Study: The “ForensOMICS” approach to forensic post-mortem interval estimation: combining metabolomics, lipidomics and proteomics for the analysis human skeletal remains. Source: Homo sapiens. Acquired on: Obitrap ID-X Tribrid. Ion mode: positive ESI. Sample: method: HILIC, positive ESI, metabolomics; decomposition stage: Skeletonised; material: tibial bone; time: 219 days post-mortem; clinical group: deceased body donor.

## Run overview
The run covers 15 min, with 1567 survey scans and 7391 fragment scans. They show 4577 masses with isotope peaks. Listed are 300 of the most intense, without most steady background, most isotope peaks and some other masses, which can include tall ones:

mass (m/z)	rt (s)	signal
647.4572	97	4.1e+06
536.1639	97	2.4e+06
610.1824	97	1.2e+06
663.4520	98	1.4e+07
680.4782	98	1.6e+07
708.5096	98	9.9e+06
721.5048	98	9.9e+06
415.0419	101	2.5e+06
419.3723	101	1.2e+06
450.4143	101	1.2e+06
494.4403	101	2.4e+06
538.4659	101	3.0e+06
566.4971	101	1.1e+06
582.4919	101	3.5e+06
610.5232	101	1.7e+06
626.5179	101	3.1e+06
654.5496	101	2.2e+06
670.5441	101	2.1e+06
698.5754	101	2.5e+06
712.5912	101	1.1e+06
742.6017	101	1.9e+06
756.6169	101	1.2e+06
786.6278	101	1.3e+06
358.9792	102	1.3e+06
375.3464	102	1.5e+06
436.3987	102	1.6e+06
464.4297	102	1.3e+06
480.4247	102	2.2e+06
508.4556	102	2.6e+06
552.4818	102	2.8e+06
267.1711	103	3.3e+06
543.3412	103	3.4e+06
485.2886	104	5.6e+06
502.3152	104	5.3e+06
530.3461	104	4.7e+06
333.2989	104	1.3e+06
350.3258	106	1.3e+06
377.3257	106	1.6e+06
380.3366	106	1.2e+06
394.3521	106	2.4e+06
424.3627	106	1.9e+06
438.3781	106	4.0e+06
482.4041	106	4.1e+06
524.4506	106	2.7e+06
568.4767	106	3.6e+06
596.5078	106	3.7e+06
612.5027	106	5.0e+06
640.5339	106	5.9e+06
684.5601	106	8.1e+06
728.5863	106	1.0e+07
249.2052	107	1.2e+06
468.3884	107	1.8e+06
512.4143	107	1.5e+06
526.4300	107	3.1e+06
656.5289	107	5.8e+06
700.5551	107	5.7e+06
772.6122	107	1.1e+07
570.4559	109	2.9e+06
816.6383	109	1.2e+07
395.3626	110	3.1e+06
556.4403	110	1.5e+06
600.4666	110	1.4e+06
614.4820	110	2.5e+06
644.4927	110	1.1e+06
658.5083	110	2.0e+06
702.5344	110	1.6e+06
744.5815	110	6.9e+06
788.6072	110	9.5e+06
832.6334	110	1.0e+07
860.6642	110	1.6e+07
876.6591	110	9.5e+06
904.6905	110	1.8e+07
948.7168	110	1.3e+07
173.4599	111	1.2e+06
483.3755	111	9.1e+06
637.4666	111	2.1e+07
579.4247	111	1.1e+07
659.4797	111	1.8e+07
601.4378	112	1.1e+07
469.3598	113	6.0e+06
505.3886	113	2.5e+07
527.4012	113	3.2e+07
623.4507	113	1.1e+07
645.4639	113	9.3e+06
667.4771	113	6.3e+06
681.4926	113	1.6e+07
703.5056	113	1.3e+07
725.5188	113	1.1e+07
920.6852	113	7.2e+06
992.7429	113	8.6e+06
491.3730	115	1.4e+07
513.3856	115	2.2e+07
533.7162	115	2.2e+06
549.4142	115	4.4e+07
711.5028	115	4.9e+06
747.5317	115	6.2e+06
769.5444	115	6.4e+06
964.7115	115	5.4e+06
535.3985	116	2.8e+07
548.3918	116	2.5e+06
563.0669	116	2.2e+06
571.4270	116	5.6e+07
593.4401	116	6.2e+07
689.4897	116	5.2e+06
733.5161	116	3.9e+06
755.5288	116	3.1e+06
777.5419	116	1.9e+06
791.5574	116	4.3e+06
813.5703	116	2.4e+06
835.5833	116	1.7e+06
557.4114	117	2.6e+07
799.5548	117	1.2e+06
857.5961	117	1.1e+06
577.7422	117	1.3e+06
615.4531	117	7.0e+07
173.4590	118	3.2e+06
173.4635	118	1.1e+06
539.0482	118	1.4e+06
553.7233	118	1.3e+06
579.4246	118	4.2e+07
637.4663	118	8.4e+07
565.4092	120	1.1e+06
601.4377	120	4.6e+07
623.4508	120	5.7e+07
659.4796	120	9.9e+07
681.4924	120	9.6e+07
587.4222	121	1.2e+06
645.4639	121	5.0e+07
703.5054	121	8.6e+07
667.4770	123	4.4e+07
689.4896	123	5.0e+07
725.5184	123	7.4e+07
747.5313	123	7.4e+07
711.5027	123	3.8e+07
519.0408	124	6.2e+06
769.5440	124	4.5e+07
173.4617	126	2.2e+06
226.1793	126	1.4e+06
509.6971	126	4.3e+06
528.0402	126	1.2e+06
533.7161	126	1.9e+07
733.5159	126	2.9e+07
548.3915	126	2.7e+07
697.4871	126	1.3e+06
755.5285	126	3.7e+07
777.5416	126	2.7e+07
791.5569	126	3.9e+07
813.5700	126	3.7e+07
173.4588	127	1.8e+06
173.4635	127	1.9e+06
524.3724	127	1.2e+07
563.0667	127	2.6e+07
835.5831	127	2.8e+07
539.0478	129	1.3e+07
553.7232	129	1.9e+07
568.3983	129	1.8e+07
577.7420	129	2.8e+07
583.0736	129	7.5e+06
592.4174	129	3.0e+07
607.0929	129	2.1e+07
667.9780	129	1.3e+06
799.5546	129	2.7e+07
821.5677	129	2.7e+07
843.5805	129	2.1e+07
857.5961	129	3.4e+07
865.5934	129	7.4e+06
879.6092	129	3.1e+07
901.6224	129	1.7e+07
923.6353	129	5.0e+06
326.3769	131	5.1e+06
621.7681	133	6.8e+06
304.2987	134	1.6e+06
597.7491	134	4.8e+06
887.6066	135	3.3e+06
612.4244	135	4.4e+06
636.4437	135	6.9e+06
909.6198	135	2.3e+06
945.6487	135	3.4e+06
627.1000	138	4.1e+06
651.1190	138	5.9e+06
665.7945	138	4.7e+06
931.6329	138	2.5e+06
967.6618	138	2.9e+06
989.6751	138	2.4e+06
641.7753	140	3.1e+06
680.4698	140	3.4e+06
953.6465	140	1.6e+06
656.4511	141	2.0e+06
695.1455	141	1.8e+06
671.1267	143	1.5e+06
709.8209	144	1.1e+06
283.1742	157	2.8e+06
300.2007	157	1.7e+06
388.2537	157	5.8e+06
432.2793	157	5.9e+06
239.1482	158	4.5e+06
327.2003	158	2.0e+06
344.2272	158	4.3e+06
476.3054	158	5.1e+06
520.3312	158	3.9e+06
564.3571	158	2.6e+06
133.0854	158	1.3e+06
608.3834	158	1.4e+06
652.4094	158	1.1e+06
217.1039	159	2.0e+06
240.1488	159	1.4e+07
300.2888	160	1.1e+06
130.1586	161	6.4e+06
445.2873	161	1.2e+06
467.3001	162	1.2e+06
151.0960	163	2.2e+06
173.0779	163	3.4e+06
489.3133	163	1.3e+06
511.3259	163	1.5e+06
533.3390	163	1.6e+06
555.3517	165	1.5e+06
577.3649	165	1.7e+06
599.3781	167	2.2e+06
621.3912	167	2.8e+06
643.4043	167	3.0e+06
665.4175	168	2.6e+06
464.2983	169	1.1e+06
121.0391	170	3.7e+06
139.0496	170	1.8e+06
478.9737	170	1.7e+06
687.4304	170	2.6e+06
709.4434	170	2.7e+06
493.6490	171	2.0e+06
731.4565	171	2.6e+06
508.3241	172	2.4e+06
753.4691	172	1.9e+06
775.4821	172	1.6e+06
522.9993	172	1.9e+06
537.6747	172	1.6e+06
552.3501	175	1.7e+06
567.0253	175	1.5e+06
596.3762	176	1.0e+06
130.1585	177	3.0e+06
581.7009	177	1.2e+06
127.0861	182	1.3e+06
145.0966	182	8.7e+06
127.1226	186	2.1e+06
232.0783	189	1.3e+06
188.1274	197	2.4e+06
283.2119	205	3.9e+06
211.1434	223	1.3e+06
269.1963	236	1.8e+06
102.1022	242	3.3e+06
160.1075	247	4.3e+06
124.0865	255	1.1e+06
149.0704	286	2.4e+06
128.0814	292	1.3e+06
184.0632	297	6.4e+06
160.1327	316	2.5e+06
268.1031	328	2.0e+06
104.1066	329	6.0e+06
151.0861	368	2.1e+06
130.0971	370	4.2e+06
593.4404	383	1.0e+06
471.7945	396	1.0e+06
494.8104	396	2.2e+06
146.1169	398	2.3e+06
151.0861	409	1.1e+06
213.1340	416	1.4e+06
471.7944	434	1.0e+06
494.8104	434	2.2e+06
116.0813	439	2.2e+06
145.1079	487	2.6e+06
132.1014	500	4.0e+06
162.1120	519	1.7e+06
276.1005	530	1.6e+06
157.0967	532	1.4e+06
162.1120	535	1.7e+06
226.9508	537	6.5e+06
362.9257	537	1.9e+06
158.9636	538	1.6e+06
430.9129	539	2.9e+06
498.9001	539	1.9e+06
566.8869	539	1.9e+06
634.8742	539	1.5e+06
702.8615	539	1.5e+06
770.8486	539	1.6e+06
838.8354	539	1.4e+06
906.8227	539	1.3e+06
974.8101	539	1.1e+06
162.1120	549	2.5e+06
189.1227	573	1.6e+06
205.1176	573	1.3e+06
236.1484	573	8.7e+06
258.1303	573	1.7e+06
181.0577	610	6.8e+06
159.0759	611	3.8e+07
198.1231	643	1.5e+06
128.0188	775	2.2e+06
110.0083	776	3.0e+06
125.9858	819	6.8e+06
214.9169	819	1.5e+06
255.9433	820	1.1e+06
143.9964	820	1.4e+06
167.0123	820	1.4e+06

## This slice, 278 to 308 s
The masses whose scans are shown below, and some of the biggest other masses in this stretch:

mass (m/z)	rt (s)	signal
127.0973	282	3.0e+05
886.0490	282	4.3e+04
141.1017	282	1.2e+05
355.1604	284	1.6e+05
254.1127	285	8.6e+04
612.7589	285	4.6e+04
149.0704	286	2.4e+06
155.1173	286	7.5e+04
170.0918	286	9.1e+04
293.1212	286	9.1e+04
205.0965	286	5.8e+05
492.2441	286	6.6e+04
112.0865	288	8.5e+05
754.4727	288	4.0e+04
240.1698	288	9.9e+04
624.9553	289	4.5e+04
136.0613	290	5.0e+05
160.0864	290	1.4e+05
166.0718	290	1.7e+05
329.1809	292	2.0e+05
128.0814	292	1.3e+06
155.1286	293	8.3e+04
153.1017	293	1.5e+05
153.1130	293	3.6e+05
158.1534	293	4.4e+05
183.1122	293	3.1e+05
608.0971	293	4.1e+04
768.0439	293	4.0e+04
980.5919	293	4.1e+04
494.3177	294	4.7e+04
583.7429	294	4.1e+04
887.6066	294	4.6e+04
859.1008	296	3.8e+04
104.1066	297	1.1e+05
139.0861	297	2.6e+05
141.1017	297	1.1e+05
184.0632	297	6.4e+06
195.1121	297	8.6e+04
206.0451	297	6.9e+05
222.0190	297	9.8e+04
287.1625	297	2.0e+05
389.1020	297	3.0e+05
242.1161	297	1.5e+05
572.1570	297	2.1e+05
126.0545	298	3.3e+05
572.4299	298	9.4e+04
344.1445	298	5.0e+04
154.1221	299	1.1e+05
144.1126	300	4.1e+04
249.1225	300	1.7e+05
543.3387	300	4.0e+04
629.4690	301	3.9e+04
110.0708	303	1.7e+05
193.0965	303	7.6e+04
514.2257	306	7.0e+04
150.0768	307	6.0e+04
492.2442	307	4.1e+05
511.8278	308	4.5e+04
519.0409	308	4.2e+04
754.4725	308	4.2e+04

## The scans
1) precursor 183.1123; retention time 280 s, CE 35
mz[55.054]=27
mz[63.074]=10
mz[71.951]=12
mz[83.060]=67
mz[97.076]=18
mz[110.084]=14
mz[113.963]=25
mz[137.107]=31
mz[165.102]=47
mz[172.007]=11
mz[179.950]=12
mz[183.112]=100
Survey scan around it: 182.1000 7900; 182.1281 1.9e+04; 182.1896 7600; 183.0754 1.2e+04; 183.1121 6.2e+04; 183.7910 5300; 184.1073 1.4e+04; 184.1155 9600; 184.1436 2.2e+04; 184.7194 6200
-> Composition C9H15N2O2+; not identified further. (p = 0.95).
Annotated peaks: 55.054: C4H7+ (loss of C5H8N2O2); 83.060: C4H7N2+ (loss of C5H8O2); 97.076: C5H9N2+ (loss of C4H6O2); 137.107: C8H13N2+ (loss of CH2O2); 165.102: C9H13N2O+ (loss of H2O); 183.112: C9H15N2O2+ (precursor)

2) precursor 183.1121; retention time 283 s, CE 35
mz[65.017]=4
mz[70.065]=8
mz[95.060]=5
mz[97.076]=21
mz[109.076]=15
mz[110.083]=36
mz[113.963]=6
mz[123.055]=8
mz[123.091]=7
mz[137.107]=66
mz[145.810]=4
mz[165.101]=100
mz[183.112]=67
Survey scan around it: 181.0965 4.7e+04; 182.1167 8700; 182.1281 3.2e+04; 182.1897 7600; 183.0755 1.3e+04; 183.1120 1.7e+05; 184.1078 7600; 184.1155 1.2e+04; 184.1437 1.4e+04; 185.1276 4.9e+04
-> Composition C9H15N2O2+; not identified further. (p = 1.00).
Annotated peaks: 70.065: C4H8N+ (loss of C5H7NO2); 95.060: C5H7N2+ (loss of C4H8O2); 97.076: C5H9N2+ (loss of C4H6O2); 109.076: C6H9N2+ (loss of C3H6O2); 123.055: C6H7N2O+ (loss of C3H8O); 123.091: C7H11N2+ (loss of C2H4O2); 137.107: C8H13N2+ (loss of CH2O2); 165.101: C9H13N2O+ (loss of H2O); 183.112: C9H15N2O2+ (precursor)

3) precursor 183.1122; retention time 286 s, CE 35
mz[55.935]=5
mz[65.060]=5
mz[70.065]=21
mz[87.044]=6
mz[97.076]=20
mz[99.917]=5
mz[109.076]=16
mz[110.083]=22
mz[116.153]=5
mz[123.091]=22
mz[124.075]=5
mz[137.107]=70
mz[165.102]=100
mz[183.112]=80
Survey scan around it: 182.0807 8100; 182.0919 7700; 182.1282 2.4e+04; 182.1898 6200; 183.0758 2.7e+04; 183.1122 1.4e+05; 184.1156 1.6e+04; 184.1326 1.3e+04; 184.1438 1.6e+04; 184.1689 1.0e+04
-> Composition C9H15N2O2+; not identified further. (p = 1.00).
Annotated peaks: 70.065: C4H8N+ (loss of C5H7NO2); 87.044: C4H7O2+ (loss of C5H8N2); 97.076: C5H9N2+ (loss of C4H6O2); 109.076: C6H9N2+ (loss of C3H6O2); 123.091: C7H11N2+ (loss of C2H4O2); 124.075: C7H10NO+ (loss of C2H5NO); 137.107: C8H13N2+ (loss of CH2O2); 165.102: C9H13N2O+ (loss of H2O); 183.112: C9H15N2O2+ (precursor)

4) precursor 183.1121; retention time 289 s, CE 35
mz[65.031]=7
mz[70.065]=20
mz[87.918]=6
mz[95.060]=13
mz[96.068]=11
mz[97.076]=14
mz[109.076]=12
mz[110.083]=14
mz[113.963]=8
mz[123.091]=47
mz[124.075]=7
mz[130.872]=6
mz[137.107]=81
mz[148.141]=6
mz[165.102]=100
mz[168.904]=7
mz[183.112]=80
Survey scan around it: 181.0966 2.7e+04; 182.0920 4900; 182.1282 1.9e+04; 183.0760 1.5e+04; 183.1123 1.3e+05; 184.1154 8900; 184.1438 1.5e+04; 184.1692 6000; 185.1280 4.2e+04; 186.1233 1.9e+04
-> Composition C9H15N2O2+; not identified further. (p = 1.00).
Annotated peaks: 70.065: C4H8N+ (loss of C5H7NO2); 95.060: C5H7N2+ (loss of C4H8O2); 97.076: C5H9N2+ (loss of C4H6O2); 109.076: C6H9N2+ (loss of C3H6O2); 123.091: C7H11N2+ (loss of C2H4O2); 124.075: C7H10NO+ (loss of C2H5NO); 137.107: C8H13N2+ (loss of CH2O2); 165.102: C9H13N2O+ (loss of H2O); 183.112: C9H15N2O2+ (precursor)

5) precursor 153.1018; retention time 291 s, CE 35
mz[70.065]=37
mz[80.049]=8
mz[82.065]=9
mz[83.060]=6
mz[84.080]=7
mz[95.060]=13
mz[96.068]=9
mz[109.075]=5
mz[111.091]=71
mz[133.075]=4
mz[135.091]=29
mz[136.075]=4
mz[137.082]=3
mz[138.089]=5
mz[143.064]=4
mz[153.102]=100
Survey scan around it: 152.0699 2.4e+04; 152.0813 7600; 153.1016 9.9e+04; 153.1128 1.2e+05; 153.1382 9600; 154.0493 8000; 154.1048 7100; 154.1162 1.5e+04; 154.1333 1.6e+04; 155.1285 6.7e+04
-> Ion C8H13N2O+, likely [M+H]+ of C8H12N2O; structure open. (p = 0.94).
Annotated peaks: 70.065: C4H8N+ (loss of C4H5NO); 80.049: C5H6N+ (loss of C3H7NO); 82.065: C5H8N+ (loss of C3H5NO); 83.060: C4H7N2+ (loss of C4H6O); 84.080: C5H10N+ (loss of C3H3NO); 95.060: C5H7N2+ (loss of C3H6O); 109.075: C6H9N2+ (loss of C2H4O); 111.091: C6H11N2+ (loss of C2H2O); 135.091: C8H11N2+ (loss of H2O); 136.075: C8H10NO+ (loss of NH3); 153.102: C8H13N2O+ (precursor)

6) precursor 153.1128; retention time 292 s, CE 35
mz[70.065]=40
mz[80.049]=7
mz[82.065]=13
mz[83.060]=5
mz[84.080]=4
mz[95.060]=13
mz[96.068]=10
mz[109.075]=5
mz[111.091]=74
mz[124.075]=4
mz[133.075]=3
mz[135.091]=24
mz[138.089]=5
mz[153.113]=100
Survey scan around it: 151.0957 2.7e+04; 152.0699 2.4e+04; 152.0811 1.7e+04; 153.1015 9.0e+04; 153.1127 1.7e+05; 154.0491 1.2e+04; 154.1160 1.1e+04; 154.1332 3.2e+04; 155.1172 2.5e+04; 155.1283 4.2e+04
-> Ion C7H13N4+, likely [M+H]+ of C7H12N4; structure open. (p = 0.85).
Annotated peaks: 70.065: C4H8N+ (loss of C3H5N3); 80.049: C5H6N+ (loss of C2H7N3); 82.065: C5H8N+ (loss of C2H5N3); 83.060: C4H7N2+ (loss of C3H6N2); 84.080: C5H10N+ (loss of C2H3N3); 95.060: C5H7N2+ (loss of C2H6N2); 109.075: C6H9N2+ (loss of CH4N2); 111.091: C6H11N2+ (loss of CH2N2); 153.113: C7H13N4+ (precursor)

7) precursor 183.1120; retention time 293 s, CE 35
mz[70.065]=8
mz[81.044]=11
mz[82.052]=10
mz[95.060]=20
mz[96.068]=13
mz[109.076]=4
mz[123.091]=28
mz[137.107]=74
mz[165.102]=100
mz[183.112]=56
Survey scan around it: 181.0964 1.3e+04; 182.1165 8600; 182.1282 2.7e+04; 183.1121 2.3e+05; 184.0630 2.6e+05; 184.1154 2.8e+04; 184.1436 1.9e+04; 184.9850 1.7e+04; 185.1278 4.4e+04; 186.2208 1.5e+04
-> Ion C9H15N2O2+, likely [M+H]+ of C9H14N2O2; structure open. (p = 0.97).
Ranked candidates for C9H14N2O2 [M+H]+: 6-(1H-imidazol-5-yl)hexanoic acid, O=C(O)CCCCCc1cnc[nH]1 (17%); something else (83%)
Annotated peaks: 70.065: C4H8N+ (loss of C5H7NO2); 81.044: C4H5N2+ (loss of C5H10O2); 95.060: C5H7N2+ (loss of C4H8O2); 109.076: C6H9N2+ (loss of C3H6O2); 123.091: C7H11N2+ (loss of C2H4O2); 137.107: C8H13N2+ (loss of CH2O2); 165.102: C9H13N2O+ (loss of H2O); 183.112: C9H15N2O2+ (precursor)

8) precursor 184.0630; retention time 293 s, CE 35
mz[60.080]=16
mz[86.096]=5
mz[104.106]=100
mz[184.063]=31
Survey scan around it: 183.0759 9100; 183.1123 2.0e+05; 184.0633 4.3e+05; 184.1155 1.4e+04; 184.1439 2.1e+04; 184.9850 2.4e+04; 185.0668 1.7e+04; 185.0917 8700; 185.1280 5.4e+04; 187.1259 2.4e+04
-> Composition C5H14NO4S+; not identified further. (p = 1.00). Likely class: Organic sulfuric acids and derivatives.
Annotated peaks: 60.080: C3H10N+ (loss of C2H4O4S); 86.096: C5H12N+ (loss of H2O4S); 104.106: C5H14NO+ (loss of SO3); 184.063: C5H14NO4S+ (precursor)

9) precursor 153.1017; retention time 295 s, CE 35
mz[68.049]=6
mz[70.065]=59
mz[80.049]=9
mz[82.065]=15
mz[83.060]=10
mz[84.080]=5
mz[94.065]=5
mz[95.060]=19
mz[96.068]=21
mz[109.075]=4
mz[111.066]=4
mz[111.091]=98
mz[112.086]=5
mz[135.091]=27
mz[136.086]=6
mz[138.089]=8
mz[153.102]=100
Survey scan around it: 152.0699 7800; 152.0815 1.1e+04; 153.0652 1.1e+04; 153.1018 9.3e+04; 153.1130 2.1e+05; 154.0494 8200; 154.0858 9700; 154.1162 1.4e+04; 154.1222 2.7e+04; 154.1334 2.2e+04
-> Ion C8H13N2O+, likely [M+H]+ of C8H12N2O; structure open. (p = 0.93).
Annotated peaks: 68.049: C4H6N+ (loss of C4H7NO); 70.065: C4H8N+ (loss of C4H5NO); 80.049: C5H6N+ (loss of C3H7NO); 82.065: C5H8N+ (loss of C3H5NO); 83.060: C4H7N2+ (loss of C4H6O); 84.080: C5H10N+ (loss of C3H3NO); 94.065: C6H8N+ (loss of C2H5NO); 95.060: C5H7N2+ (loss of C3H6O); 109.075: C6H9N2+ (loss of C2H4O); 111.091: C6H11N2+ (loss of C2H2O); 135.091: C8H11N2+ (loss of H2O); 153.102: C8H13N2O+ (precursor)

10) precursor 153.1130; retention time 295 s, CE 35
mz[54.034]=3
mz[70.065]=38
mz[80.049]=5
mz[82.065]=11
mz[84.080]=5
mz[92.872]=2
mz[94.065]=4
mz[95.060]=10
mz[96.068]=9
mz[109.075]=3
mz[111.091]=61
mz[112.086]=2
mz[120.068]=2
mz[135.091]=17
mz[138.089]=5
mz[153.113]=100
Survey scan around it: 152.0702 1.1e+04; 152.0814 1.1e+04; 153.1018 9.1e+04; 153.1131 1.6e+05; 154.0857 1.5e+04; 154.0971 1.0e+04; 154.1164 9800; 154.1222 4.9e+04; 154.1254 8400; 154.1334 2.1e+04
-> Ion C7H13N4+, likely [M+H]+ of C7H12N4; structure open. (p = 0.85).
Annotated peaks: 54.034: C3H4N+ (loss of C4H9N3); 70.065: C4H8N+ (loss of C3H5N3); 80.049: C5H6N+ (loss of C2H7N3); 82.065: C5H8N+ (loss of C2H5N3); 84.080: C5H10N+ (loss of C2H3N3); 94.065: C6H8N+ (loss of CH5N3); 95.060: C5H7N2+ (loss of C2H6N2); 109.075: C6H9N2+ (loss of CH4N2); 111.091: C6H11N2+ (loss of CH2N2); 112.086: C5H10N3+ (loss of C2H3N); 153.113: C7H13N4+ (precursor)

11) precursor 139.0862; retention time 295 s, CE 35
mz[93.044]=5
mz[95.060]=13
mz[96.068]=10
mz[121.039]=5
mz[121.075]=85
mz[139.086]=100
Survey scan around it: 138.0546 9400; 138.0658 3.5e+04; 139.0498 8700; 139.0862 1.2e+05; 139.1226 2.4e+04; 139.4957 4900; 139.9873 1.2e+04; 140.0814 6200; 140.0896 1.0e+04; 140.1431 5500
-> Ion C7H11N2O+, likely [M+H]+ of C7H10N2O; structure open. (p = 0.95).
Annotated peaks: 93.044: C5H5N2+ (loss of C2H6O); 95.060: C5H7N2+ (loss of C2H4O); 121.075: C7H9N2+ (loss of H2O); 139.086: C7H11N2O+ (precursor)

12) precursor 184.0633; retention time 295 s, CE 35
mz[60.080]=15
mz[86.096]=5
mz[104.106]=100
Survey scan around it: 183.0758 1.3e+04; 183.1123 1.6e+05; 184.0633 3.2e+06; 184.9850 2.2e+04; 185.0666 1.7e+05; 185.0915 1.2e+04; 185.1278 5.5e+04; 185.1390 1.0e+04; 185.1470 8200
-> Composition C5H14NO4S+; not identified further. (p = 1.00). Likely class: Organic sulfuric acids and derivatives.
Annotated peaks: 60.080: C3H10N+ (loss of C2H4O4S); 86.096: C5H12N+ (loss of H2O4S); 104.106: C5H14NO+ (loss of SO3)

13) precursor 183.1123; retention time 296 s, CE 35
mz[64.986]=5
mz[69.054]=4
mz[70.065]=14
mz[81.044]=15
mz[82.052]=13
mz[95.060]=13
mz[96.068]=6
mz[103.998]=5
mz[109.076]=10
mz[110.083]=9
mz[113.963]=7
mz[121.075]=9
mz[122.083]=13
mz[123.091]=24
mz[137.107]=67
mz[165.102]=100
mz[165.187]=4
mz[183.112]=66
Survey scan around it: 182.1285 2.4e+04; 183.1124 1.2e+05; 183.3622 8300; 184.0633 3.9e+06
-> Ion C9H15N2O2+, likely [M+H]+ of C9H14N2O2; structure open. (p = 0.96).
Ranked candidates for C9H14N2O2 [M+H]+: 6-(1H-imidazol-5-yl)hexanoic acid, O=C(O)CCCCCc1cnc[nH]1 (17%); something else (83%)
Annotated peaks: 70.065: C4H8N+ (loss of C5H7NO2); 81.044: C4H5N2+ (loss of C5H10O2); 95.060: C5H7N2+ (loss of C4H8O2); 109.076: C6H9N2+ (loss of C3H6O2); 121.075: C7H9N2+ (loss of C2H6O2); 122.083: C7H10N2+•; 123.091: C7H11N2+ (loss of C2H4O2); 137.107: C8H13N2+ (loss of CH2O2); 165.102: C9H13N2O+ (loss of H2O); 183.112: C9H15N2O2+ (precursor)

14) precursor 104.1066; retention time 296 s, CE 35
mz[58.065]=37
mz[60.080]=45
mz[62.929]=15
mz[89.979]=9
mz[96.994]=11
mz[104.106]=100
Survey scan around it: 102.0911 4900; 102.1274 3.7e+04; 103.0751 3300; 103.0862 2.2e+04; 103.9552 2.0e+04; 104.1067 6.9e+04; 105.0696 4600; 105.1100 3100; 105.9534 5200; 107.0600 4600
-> Comes out with scan 8, which has this ion among its fragments, so it may be a piece broken off in the ion source. From this scan alone: Composition C5H14NO+; not identified further. (p = 1.00). Likely class: Organonitrogen compounds. Possibly formed in the source.
Annotated peaks: 58.065: C3H8N+ (loss of C2H6O); 60.080: C3H10N+ (loss of C2H4O); 104.106: C5H14NO+ (precursor)

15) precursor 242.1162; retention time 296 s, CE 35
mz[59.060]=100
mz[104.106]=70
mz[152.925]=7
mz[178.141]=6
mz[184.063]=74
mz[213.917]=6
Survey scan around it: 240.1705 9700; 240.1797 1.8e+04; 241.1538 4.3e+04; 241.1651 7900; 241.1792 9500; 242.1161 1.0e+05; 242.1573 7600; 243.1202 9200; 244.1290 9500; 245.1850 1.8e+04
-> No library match. No formula scored well.

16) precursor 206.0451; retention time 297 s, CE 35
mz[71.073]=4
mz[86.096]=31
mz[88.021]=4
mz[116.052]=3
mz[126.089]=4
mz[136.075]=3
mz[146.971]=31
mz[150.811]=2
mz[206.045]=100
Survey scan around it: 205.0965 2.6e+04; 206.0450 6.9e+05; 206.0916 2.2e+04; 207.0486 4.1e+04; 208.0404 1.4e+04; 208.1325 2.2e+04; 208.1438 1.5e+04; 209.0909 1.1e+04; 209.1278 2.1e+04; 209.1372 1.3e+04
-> Appears at about the same time as scan 8, and together they fit one molecule, C5H13NO4S, as [M+H]+ there and [M+Na]+ here. [M+Na]+ of C5H13NO4S, probably choline sulfate, C[N+](C)(C)CCOS(=O)(=O)[O-]. (p = 0.79). Likely class: Organic sulfuric acids and derivatives.
Ranked candidates for C5H13NO4S [M+Na]+: choline sulfate, C[N+](C)(C)CCOS(=O)(=O)[O-] (79%); something else (21%)
Annotated peaks: 86.096: C5H12N+ (loss of HNaO4S); 88.021: C3H6NS+; 126.089: C5H13NNaO+ from *OCC[N+](C)(C)C; 146.971: C2H4NaO4S+ (loss of C3H9N); 206.045: C5H13NNaO4S+ (precursor)

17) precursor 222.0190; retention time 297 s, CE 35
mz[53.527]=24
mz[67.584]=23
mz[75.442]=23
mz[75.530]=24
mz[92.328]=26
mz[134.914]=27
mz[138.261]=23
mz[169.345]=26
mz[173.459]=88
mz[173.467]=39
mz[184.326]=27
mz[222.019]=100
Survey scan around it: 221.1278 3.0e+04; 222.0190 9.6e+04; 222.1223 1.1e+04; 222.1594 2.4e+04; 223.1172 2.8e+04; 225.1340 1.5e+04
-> Elutes with scan 16, and the two masses fit one molecule, C5H13NO4S, as [M+Na]+ there and [M+K]+ here. So this ion is probably C5H13KNO4S+.

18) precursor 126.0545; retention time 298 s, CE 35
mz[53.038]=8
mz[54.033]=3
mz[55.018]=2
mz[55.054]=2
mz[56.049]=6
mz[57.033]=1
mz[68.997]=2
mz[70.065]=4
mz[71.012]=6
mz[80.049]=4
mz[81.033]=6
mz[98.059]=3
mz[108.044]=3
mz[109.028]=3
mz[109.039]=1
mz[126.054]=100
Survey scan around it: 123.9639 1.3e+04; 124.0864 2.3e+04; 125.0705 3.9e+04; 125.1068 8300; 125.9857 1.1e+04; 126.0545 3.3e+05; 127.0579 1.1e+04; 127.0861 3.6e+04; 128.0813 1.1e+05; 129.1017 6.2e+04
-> Composition C6H8NO2+; not identified further. (p = 1.00).
Annotated peaks: 53.038: C4H5+ (loss of C2H3NO2); 54.033: C3H4N+ (loss of C3H4O2); 55.018: C3H3O+ (loss of C3H5NO); 55.054: C4H7+ (loss of C2HNO2); 56.049: C3H6N+ (loss of C3H2O2); 57.033: C3H5O+ (loss of C3H3NO); 68.997: C3HO2+ (loss of C3H7N); 70.065: C4H8N+ (loss of C2O2); 71.012: C3H3O2+ (loss of C3H5N); 80.049: C5H6N+ (loss of CH2O2); 81.033: C5H5O+ (loss of CH3NO); 98.059: C5H8NO+ (loss of CO); 108.044: C6H6NO+ (loss of H2O); 109.028: C6H5O2+ (loss of NH3); 126.054: C6H8NO2+ (precursor)

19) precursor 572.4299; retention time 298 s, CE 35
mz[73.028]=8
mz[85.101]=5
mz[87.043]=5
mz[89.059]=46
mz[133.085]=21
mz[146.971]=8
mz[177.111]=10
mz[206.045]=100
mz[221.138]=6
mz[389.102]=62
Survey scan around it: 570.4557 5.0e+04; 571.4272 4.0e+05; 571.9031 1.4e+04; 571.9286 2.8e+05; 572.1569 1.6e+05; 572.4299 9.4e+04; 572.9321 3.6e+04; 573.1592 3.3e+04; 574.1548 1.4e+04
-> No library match. No formula scored well. The spectrum may be mixed.

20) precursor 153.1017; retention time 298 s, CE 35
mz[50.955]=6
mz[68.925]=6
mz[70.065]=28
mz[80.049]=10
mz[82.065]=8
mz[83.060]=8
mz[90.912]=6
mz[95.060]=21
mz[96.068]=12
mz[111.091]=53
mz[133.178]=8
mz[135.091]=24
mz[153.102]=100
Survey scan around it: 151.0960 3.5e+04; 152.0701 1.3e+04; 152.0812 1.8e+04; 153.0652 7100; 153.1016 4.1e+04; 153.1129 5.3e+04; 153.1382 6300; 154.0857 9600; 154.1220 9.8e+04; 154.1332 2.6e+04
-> Ion C8H13N2O+, likely [M+H]+ of C8H12N2O; structure open. (p = 0.93).
Annotated peaks: 70.065: C4H8N+ (loss of C4H5NO); 80.049: C5H6N+ (loss of C3H7NO); 82.065: C5H8N+ (loss of C3H5NO); 83.060: C4H7N2+ (loss of C4H6O); 95.060: C5H7N2+ (loss of C3H6O); 111.091: C6H11N2+ (loss of C2H2O); 135.091: C8H11N2+ (loss of H2O); 153.102: C8H13N2O+ (precursor)

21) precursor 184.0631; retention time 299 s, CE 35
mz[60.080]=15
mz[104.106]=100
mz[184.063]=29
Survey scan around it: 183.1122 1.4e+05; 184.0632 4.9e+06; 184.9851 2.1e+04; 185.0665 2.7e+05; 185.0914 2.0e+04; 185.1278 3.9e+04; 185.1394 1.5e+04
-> Appears at about the same time as scan 16, and together they fit one molecule, C5H13NO4S, as [M+Na]+ there and [M+H]+ here. The ion is then C5H14NO4S+.
Annotated peaks: 60.080: C3H10N+ (loss of C2H4O4S); 104.106: C5H14NO+ (loss of SO3); 184.063: C5H14NO4S+ (precursor)

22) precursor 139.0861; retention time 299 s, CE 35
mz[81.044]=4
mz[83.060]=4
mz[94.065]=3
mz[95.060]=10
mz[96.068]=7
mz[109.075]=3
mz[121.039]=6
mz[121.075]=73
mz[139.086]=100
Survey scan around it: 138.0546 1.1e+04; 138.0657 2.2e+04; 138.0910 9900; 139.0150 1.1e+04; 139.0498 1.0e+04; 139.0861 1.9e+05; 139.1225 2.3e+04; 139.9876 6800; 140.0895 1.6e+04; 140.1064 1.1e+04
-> Ion C7H11N2O+, likely [M+H]+ of C7H10N2O; structure open. (p = 0.95).
Annotated peaks: 81.044: C4H5N2+ (loss of C3H6O); 83.060: C4H7N2+ (loss of C3H4O); 94.065: C6H8N+ (loss of CH3NO); 95.060: C5H7N2+ (loss of C2H4O); 109.075: C6H9N2+ (loss of CH2O); 121.075: C7H9N2+ (loss of H2O); 139.086: C7H11N2O+ (precursor)

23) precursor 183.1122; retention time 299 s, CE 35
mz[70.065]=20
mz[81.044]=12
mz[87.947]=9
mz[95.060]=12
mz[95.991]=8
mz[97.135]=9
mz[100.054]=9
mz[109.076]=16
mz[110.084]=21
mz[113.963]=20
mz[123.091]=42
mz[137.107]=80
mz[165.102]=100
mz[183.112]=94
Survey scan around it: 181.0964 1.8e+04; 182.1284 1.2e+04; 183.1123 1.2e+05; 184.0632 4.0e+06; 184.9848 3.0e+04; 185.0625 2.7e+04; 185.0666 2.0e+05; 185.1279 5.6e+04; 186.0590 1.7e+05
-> Ion C9H15N2O2+, likely [M+H]+ of C9H14N2O2; structure open. (p = 0.95).
Ranked candidates for C9H14N2O2 [M+H]+: 6-(1H-imidazol-5-yl)hexanoic acid, O=C(O)CCCCCc1cnc[nH]1 (16%); something else (84%)
Annotated peaks: 70.065: C4H8N+ (loss of C5H7NO2); 81.044: C4H5N2+ (loss of C5H10O2); 95.060: C5H7N2+ (loss of C4H8O2); 109.076: C6H9N2+ (loss of C3H6O2); 123.091: C7H11N2+ (loss of C2H4O2); 137.107: C8H13N2+ (loss of CH2O2); 165.102: C9H13N2O+ (loss of H2O); 183.112: C9H15N2O2+ (precursor)

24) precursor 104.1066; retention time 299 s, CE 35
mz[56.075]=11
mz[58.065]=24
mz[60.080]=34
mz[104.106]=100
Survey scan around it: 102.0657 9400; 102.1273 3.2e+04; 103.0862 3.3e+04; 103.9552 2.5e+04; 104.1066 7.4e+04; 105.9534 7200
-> Elutes with scan 8, which has this ion among its fragments, so it may be a piece broken off in the ion source. Without that clue: Composition C5H14NO+; not identified further. (p = 1.00). Likely class: Organonitrogen compounds. Possibly formed in the source.
Annotated peaks: 58.065: C3H8N+ (loss of C2H6O); 60.080: C3H10N+ (loss of C2H4O); 104.106: C5H14NO+ (precursor)

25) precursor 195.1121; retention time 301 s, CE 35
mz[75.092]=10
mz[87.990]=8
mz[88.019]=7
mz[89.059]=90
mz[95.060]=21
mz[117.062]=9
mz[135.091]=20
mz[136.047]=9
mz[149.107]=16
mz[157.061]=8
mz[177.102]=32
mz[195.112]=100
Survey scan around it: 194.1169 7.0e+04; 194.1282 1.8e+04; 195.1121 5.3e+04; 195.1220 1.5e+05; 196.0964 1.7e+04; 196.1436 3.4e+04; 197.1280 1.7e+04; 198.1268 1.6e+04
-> Composition C10H15N2O2+; not identified further. (p = 0.95).
Ranked candidates for C10H14N2O2 [M+H]+: 3-(4,5,6,7-tetrahydro-1H-indazol-3-yl)propanoic acid, O=C(O)CCc1n[nH]c2c1CCCC2 (25%); Laccarin, CC(O)=C1C(O)=NC2C1=NCCC2C (5%); 6-pyrazin-2-ylhexanoic acid, O=C(O)CCCCCc1cnccn1 (3%); something else (67%)
Annotated peaks: 75.092: C3H11N2+ (loss of C7H4O2); 95.060: C5H7N2+ (loss of C5H8O2); 135.091: C8H11N2+ (loss of C2H4O2); 149.107: C9H13N2+ (loss of CH2O2); 177.102: C10H13N2O+ (loss of H2O); 195.112: C10H15N2O2+ (precursor)

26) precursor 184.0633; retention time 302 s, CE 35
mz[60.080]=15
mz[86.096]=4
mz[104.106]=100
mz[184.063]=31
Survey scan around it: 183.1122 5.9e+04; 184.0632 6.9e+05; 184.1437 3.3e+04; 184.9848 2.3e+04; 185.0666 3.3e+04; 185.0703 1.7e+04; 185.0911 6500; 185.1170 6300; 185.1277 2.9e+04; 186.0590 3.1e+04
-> Comes out with scan 16, and together they fit one molecule, C5H13NO4S, as [M+Na]+ there and [M+H]+ here. That would make the ion C5H14NO4S+.
Annotated peaks: 60.080: C3H10N+ (loss of C2H4O4S); 86.096: C5H12N+ (loss of H2O4S); 104.106: C5H14NO+ (loss of SO3); 184.063: C5H14NO4S+ (precursor)

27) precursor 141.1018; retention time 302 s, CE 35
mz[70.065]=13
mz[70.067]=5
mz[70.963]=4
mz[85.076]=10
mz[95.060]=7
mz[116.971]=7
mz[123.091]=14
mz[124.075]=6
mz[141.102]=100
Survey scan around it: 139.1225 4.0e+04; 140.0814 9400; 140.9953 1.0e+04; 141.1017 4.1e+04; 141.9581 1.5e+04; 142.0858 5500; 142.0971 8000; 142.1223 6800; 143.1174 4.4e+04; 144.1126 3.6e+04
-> Ion C7H13N2O+, likely [M+H]+ of C7H12N2O; structure open. (p = 0.86).
Annotated peaks: 70.065: C4H8N+ (loss of C3H5NO); 85.076: C4H9N2+ (loss of C3H4O); 95.060: C5H7N2+ (loss of C2H6O); 123.091: C7H11N2+ (loss of H2O); 124.075: C7H10NO+ (loss of NH3); 141.102: C7H13N2O+ (precursor)

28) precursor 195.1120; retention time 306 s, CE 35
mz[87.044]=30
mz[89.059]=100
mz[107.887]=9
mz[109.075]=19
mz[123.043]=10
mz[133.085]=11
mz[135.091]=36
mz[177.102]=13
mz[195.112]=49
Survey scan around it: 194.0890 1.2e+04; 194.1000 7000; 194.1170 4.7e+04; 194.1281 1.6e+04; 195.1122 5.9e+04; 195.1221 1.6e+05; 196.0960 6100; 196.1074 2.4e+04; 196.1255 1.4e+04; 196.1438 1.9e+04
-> Composition C10H15N2O2+; not identified further. (p = 0.91).
Annotated peaks: 87.044: C4H7O2+ (loss of C6H8N2); 109.075: C6H9N2+ (loss of C4H6O2); 123.043: C7H7O2+ (loss of C3H8N2); 135.091: C8H11N2+ (loss of C2H4O2); 177.102: C10H13N2O+ (loss of H2O); 195.112: C10H15N2O2+ (precursor)

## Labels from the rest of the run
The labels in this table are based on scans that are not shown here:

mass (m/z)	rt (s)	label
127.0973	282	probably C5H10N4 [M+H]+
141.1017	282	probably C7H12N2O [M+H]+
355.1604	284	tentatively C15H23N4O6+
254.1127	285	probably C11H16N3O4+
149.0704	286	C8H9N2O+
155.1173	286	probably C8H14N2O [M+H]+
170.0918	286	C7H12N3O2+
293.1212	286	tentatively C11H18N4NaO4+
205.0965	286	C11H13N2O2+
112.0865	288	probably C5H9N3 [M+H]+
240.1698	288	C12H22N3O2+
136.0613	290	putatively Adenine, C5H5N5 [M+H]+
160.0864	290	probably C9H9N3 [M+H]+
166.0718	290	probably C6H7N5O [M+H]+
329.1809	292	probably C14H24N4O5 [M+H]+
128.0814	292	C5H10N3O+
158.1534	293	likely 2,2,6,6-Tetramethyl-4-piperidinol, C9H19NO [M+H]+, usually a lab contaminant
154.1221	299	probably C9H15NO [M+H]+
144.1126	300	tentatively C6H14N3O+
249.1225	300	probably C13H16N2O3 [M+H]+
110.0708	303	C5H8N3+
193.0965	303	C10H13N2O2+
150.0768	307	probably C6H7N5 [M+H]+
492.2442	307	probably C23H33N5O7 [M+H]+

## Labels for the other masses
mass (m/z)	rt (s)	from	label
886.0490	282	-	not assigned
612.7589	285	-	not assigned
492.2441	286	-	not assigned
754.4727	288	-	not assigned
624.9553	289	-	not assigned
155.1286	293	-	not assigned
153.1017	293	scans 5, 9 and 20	probably C8H12N2O [M+H]+
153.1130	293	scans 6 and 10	probably C7H12N4 [M+H]+
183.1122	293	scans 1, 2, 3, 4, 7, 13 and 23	probably C9H14N2O2 [M+H]+
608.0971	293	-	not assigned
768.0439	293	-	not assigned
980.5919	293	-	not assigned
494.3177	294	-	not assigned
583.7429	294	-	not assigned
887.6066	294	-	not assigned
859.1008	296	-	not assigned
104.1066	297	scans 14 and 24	C5H14NO+
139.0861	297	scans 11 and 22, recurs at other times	probably C7H10N2O [M+H]+ (perhaps background, or a peak's tail)
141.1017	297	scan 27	probably C7H12N2O [M+H]+
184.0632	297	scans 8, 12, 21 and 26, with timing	probably [M+H]+ of the molecule that gives 206.0451 (likely choline sulfate)
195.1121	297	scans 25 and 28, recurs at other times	C10H15N2O2+ (perhaps background, or a peak's tail)
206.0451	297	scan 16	likely choline sulfate, C5H13NO4S [M+Na]+
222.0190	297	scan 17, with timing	probably [M+K]+ of the molecule that gives 206.0451 (likely choline sulfate)
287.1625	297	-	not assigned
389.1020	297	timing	probably [2M+Na]+ of the molecule that gives 206.0451 (likely choline sulfate)
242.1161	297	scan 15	not assigned
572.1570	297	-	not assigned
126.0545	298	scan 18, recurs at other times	C6H8NO2+ (perhaps background, or a peak's tail)
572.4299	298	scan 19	not assigned
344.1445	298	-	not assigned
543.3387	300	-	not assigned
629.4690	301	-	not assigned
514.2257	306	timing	probably [M+Na]+ of the molecule that gives 492.2442 (C23H33N5O7)
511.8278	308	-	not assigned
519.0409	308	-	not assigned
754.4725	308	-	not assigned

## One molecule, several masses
- At 297 s, 4 masses probably come from one molecule, likely choline sulfate (C5H13NO4S): 206.0451 [M+Na]+, 184.0632 [M+H]+, 222.0190 [M+K]+ and 389.1020 [2M+Na]+.
- At 307 s, 2 masses probably come from one molecule, C23H33N5O7: 492.2442 [M+H]+ and 514.2257 [M+Na]+.